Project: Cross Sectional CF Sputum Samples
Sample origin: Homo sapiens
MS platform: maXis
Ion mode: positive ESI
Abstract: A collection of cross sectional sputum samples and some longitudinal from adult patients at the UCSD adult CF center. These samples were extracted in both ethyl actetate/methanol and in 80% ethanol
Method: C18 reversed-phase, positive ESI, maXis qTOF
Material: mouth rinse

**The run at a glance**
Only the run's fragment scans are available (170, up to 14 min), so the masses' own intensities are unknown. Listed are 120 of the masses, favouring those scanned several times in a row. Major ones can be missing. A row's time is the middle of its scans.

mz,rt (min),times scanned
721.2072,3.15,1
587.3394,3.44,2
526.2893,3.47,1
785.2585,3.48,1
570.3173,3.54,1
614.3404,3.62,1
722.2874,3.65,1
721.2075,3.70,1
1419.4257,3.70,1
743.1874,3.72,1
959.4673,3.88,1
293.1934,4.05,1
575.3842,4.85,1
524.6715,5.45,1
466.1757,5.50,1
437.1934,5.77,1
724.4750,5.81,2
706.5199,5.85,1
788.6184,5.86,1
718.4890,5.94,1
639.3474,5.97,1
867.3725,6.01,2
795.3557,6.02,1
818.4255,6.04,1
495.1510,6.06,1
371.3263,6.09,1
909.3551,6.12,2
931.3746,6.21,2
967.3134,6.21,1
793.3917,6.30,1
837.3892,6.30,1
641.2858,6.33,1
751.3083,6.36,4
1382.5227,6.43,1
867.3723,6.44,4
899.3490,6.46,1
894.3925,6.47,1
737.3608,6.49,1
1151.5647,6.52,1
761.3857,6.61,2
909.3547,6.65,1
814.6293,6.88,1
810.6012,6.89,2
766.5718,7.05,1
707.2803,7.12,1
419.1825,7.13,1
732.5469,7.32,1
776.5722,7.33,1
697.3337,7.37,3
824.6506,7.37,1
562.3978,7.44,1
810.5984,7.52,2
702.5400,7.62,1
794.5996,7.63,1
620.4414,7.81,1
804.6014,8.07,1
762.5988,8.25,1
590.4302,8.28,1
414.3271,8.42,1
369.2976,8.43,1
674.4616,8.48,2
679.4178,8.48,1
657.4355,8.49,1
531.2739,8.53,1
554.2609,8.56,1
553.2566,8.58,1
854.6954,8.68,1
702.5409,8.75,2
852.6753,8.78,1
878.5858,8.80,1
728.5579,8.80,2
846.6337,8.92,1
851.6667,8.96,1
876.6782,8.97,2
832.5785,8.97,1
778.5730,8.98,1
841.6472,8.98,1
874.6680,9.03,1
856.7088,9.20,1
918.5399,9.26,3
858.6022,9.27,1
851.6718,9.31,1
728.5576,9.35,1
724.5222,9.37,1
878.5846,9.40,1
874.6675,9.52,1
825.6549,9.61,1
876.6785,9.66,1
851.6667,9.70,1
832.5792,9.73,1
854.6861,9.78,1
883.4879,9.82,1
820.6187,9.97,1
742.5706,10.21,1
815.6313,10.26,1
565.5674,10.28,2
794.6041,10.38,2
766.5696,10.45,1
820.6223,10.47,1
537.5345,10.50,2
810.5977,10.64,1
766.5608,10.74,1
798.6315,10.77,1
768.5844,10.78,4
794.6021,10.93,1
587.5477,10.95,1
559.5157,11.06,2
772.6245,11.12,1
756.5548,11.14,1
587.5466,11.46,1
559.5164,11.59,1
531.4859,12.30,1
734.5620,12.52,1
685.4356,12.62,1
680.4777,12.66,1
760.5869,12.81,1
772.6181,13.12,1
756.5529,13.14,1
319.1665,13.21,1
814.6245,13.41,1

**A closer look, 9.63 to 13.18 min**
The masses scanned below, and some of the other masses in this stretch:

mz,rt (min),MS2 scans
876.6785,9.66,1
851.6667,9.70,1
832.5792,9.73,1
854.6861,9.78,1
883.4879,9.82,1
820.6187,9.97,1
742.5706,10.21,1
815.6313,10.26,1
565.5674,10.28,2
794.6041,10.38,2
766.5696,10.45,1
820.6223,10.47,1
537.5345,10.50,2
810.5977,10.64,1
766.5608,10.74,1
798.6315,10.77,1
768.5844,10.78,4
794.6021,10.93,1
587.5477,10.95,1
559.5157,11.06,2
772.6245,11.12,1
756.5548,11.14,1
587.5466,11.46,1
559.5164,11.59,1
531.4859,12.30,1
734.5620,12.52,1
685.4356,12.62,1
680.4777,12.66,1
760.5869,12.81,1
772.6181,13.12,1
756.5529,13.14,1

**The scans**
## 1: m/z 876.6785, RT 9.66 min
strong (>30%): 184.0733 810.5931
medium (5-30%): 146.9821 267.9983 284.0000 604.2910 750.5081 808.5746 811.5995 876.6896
Tentative composition C52H95NO7P+. This scan alone may not settle the call.

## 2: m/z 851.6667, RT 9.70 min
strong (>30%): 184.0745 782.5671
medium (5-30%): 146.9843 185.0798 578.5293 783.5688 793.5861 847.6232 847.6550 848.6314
Tentatively the lipid PC O-42:5 (C50H92NO7P, [M+H]+). What was isolated is the M+1 isotope of that ion.

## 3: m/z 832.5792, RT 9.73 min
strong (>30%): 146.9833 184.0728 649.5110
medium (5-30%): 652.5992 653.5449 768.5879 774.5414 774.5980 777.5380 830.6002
Tentatively the lipid PC 40:7 (C48H82NO8P, [M+H]+). This scan alone may not settle the call.
Peak assignments: 146.9833: C4H4O4P+; 774.5414: C45H77NO7P+ loss of C3H6O; 777.5380: C45H78O8P+ loss of C3H5N

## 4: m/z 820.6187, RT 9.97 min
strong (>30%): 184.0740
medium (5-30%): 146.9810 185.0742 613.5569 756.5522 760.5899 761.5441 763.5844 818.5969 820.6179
Probably PC O-40:6, C48H86NO7P, as [M+H]+.
Peak assignments: 613.5569: C41H73O3+; 761.5441: C45H78O7P+ loss of C3H9N; 820.6179: C48H87NO7P+ (precursor)

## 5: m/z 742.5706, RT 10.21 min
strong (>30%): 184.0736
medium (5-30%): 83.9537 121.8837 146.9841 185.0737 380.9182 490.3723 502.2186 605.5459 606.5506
Ion C42H81NO7P+, likely [M+H]+ of C42H80NO7P; structure open. Class: Glycerophospholipids.
Peak assignments: 146.9841: C4H4O4P+

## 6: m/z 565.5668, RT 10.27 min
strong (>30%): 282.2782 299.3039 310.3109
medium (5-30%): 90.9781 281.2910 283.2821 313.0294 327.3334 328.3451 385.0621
Tentative composition C36H73N2O2+.
Possible structures for C36H72N2O2 [M+H]+ (probability): N-[2-(hexadecanoylamino)ethyl]octadecanamide, CCCCCCCCCCCCCCCCCC(=O)NCCNC(=O)CCCCCCCCCCCCCCC (0.38); N-[4-(hexadecanoylamino)butyl]hexadecanamide, CCCCCCCCCCCCCCCC(=O)NCCCCNC(=O)CCCCCCCCCCCCCCC (0.10); something else (0.52)
Peak assignments: 282.2782: C18H36NO+; 299.3039: C18H39N2O+; 310.3109: C20H40NO+

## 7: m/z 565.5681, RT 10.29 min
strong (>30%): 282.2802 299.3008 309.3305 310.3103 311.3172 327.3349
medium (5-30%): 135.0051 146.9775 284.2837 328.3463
Tentative composition C36H73N2O2+. This scan alone may not settle the call.

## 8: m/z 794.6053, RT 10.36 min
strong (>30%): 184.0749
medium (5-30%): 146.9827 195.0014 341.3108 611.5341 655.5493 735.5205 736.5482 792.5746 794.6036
Probably PC O-38:5, C46H84NO7P, as [M+H]+.

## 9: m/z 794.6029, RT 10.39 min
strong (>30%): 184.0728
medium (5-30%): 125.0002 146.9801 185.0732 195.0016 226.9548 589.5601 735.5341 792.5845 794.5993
Probably PC O-38:5, C46H84NO7P, as [M+H]+.
Peak assignments: 125.0002: C2H6O4P+; 589.5601: C42H71N+•; 735.5341: C43H76O7P+ loss of C3H9N; 794.5993: C46H85NO7P+ (precursor)

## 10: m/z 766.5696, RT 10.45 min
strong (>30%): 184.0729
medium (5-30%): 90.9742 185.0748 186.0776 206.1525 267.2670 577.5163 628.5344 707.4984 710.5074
Tentative composition C44H81NO7P+. Class: Glycerophospholipids. This scan alone may not settle the call.
Peak assignments: 206.1525: C13H20NO+; 267.2670: C18H35O+; 577.5163: C37H69O4+ loss of C7H12NO3P; 707.4984: C41H72O7P+ loss of C3H9N; 710.5074: C40H73NO7P+ loss of C4H8

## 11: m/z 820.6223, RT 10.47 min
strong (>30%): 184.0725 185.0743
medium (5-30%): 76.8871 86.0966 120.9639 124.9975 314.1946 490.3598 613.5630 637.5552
Probably PC O-40:6, C48H86NO7P, as [M+H]+.

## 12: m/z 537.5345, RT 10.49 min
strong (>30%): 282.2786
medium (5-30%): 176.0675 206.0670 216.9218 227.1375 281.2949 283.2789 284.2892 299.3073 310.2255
Ion C34H69N2O2+, likely [M+H]+ of C34H68N2O2; structure open. Class: Fatty Acyls.
Possible structures for C34H68N2O2 [M+H]+ (probability): N-[2-(hexadecanoylamino)ethyl]hexadecanamide, CCCCCCCCCCCCCCCC(=O)NCCNC(=O)CCCCCCCCCCCCCCC (0.38); 2-hexyl-N-[2-(2-hexyldecanoylamino)ethyl]decanamide, CCCCCCCCC(CCCCCC)C(=O)NCCNC(=O)C(CCCCCC)CCCCCCCC (0.04); something else (0.58)
Peak assignments: 281.2949: C18H37N2+; 282.2786: C18H36NO+; 299.3073: C18H39N2O+

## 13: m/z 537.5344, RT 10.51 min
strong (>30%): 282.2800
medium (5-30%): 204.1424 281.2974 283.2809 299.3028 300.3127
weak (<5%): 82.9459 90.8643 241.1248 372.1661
Ion C34H69N2O2+, likely [M+H]+ of C34H68N2O2; structure open. This scan alone may not settle the call.
Possible structures for C34H68N2O2 [M+H]+ (probability): N-[2-(hexadecanoylamino)ethyl]hexadecanamide, CCCCCCCCCCCCCCCC(=O)NCCNC(=O)CCCCCCCCCCCCCCC (0.27); 2-hexyl-N-[2-(2-hexyldecanoylamino)ethyl]decanamide, CCCCCCCCC(CCCCCC)C(=O)NCCNC(=O)C(CCCCCC)CCCCCCCC (0.04); something else (0.69)
Peak assignments: 282.2800: C18H36NO+

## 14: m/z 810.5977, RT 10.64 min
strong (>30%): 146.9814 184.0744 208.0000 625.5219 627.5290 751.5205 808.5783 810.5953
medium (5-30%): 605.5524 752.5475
Probably PC 38:4, C46H84NO8P, as [M+H]+.
Peak assignments: 208.0000: C5H7NO6P+; 605.5524: C39H73O4+; 810.5953: C46H85NO8P+ (precursor)

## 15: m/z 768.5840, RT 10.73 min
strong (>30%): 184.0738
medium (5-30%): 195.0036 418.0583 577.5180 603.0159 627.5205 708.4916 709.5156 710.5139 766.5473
Tentative composition C44H83NO7P+. This scan alone may not settle the call.

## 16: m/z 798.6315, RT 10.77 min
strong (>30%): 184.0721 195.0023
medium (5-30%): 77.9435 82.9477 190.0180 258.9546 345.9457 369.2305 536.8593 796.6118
[M+H]+ of PC O-38:3, C46H88NO7P (rule-based lipid annotation).
Peak assignments: 369.2305: C23H31NO3+•

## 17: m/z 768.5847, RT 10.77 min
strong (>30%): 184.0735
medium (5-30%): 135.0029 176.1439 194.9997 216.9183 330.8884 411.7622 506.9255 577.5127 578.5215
Tentative composition C44H83NO7P+. This scan alone may not settle the call.
Peak assignments: 176.1439: C12H18N+

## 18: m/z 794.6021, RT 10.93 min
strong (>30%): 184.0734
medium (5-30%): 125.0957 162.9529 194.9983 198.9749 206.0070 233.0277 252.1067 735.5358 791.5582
Tentatively the lipid PC O-38:5 (C46H84NO7P, [M+H]+). This scan alone may not settle the call.
Peak assignments: 125.0957: C8H13O+; 735.5358: C43H76O7P+ loss of C3H9N

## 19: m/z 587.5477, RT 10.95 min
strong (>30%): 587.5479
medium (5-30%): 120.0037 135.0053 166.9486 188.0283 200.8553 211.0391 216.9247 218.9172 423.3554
Tentative composition C36H72N2NaO2+. Another ion of the same compound would help confirm this.

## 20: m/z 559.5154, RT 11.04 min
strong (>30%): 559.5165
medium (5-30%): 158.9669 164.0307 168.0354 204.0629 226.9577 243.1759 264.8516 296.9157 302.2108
Tentative composition C34H68N2NaO2+. Another ion of the same compound would help confirm this.

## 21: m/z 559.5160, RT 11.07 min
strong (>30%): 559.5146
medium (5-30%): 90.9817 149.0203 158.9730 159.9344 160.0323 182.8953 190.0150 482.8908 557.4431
Tentative composition C34H68N2NaO2+. Another ion of the same compound would help confirm this.

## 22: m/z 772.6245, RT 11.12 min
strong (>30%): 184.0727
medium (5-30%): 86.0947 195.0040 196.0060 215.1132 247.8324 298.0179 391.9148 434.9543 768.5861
[M+H]+ of PC O-36:2, C44H86NO7P (rule-based lipid annotation). Sum composition; the individual chains are not resolved.
Peak assignments: 195.0040: C5H8O6P+

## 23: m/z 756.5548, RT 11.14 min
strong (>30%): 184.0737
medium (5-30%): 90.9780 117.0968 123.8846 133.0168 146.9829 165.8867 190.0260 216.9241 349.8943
Ion C42H79NO8P+, likely [M+H]+ of C42H78NO8P; structure open. Class: Glycerophospholipids.
Peak assignments: 190.0260: C6H9NO4P+

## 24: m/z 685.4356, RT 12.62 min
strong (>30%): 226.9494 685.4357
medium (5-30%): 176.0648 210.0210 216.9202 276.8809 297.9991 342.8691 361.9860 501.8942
The ion is C42H63NaO4P+. Another ion of the same compound would help confirm this.

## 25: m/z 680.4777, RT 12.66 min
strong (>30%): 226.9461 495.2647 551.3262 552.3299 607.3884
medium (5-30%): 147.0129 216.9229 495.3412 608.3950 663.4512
Tentatively Tris(2,4-di-tert-butylphenyl)phosphate, CC(C)(C)c1ccc(OP(=O)(Oc2ccc(C(C)(C)C)cc2C(C)(C)C)Oc2ccc(C(C)(C)C)cc2C(C)(C)C)c(C(C)(C)C)c1 (C42H63O4P, [M+NH4]+).
Possible structures for C42H63O4P [M+NH4]+ (probability): Tris(2,4-di-tert-butylphenyl)phosphate, CC(C)(C)c1ccc(OP(=O)(Oc2ccc(C(C)(C)C)cc2C(C)(C)C)Oc2ccc(C(C)(C)C)cc2C(C)(C)C)c(C(C)(C)C)c1 (0.63); something else (0.37)
Peak assignments: 495.2647: C30H40O4P+ loss of C12H27N; 551.3262: C34H48O4P+ loss of C8H19N; 607.3884: C38H56O4P+ loss of C4H11N; 608.3950: C38H57O4P+•; 663.4512: C42H64O4P+ loss of NH3

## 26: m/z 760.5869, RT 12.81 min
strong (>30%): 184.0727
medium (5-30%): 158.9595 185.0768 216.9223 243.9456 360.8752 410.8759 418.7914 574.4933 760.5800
phosphatidylcholine; PC 34:1; C42H82NO8P; [M+H]+. Sum composition; the individual chains are not resolved.
Peak assignments: 574.4933: C33H69NO4P+ loss of C9H14O4; 760.5800: C42H83NO8P+ (precursor)

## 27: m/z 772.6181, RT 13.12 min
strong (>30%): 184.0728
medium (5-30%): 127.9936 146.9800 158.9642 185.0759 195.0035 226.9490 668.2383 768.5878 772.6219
Ion C44H87NO7P+, likely [M+H]+ of C44H86NO7P; structure open. Class: Glycerophospholipids.

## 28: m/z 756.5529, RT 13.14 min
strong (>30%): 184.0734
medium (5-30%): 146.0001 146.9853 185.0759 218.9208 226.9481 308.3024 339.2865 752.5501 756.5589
Ion C42H79NO8P+, likely [M+H]+ of C42H78NO8P; structure open. Class: Glycerophospholipids.
Peak assignments: 146.0001: C4H5NO3P+; 146.9853: C4H4O4P+; 756.5589: C42H79NO8P+ (precursor)

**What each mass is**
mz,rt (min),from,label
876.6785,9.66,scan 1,tentatively C52H95NO7P+
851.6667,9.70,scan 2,perhaps an isotope peak of C50H93NO7P+
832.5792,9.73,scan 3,"tentatively PC 40:7, C48H82NO8P [M+H]+"
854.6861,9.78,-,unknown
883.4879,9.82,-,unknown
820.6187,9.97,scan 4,"likely PC O-40:6, C48H86NO7P [M+H]+"
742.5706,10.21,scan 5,probably C42H80NO7P [M+H]+
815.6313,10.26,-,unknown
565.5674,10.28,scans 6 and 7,tentatively C36H73N2O2+
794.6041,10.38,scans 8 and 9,"likely PC O-38:5, C46H84NO7P [M+H]+"
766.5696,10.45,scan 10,tentatively C44H81NO7P+
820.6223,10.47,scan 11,"likely PC O-40:6, C48H86NO7P [M+H]+"
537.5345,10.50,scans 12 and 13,probably C34H68N2O2 [M+H]+
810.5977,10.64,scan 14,"likely PC 38:4, C46H84NO8P [M+H]+"
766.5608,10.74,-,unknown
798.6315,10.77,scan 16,"PC O-38:3, C46H88NO7P [M+H]+"
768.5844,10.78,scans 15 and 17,tentatively C44H83NO7P+
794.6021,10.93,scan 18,"tentatively PC O-38:5, C46H84NO7P [M+H]+"
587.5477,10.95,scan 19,tentatively C36H72N2NaO2+
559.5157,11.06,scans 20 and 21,tentatively C34H68N2NaO2+
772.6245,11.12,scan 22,"PC O-36:2, C44H86NO7P [M+H]+"
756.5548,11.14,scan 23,probably C42H78NO8P [M+H]+
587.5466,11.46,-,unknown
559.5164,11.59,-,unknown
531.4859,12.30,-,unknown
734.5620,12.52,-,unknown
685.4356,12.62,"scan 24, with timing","probably [M+Na]+ of the molecule that gives 680.4777 (tentatively Tris(2,4-di-tert-butylphenyl)phosphate), usually a lab contaminant"
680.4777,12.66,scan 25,"tentatively Tris(2,4-di-tert-butylphenyl)phosphate, C42H63O4P [M+NH4]+, usually a lab contaminant"
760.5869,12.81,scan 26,"PC 34:1, C42H82NO8P [M+H]+"
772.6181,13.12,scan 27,probably C44H86NO7P [M+H]+
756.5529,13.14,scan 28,probably C42H78NO8P [M+H]+

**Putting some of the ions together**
- At 12.66 min, 2 masses probably come from one molecule, tentatively Tris(2,4-di-tert-butylphenyl)phosphate (C42H63O4P), usually a lab contaminant: 680.4777 [M+NH4]+ and 685.4356 [M+Na]+.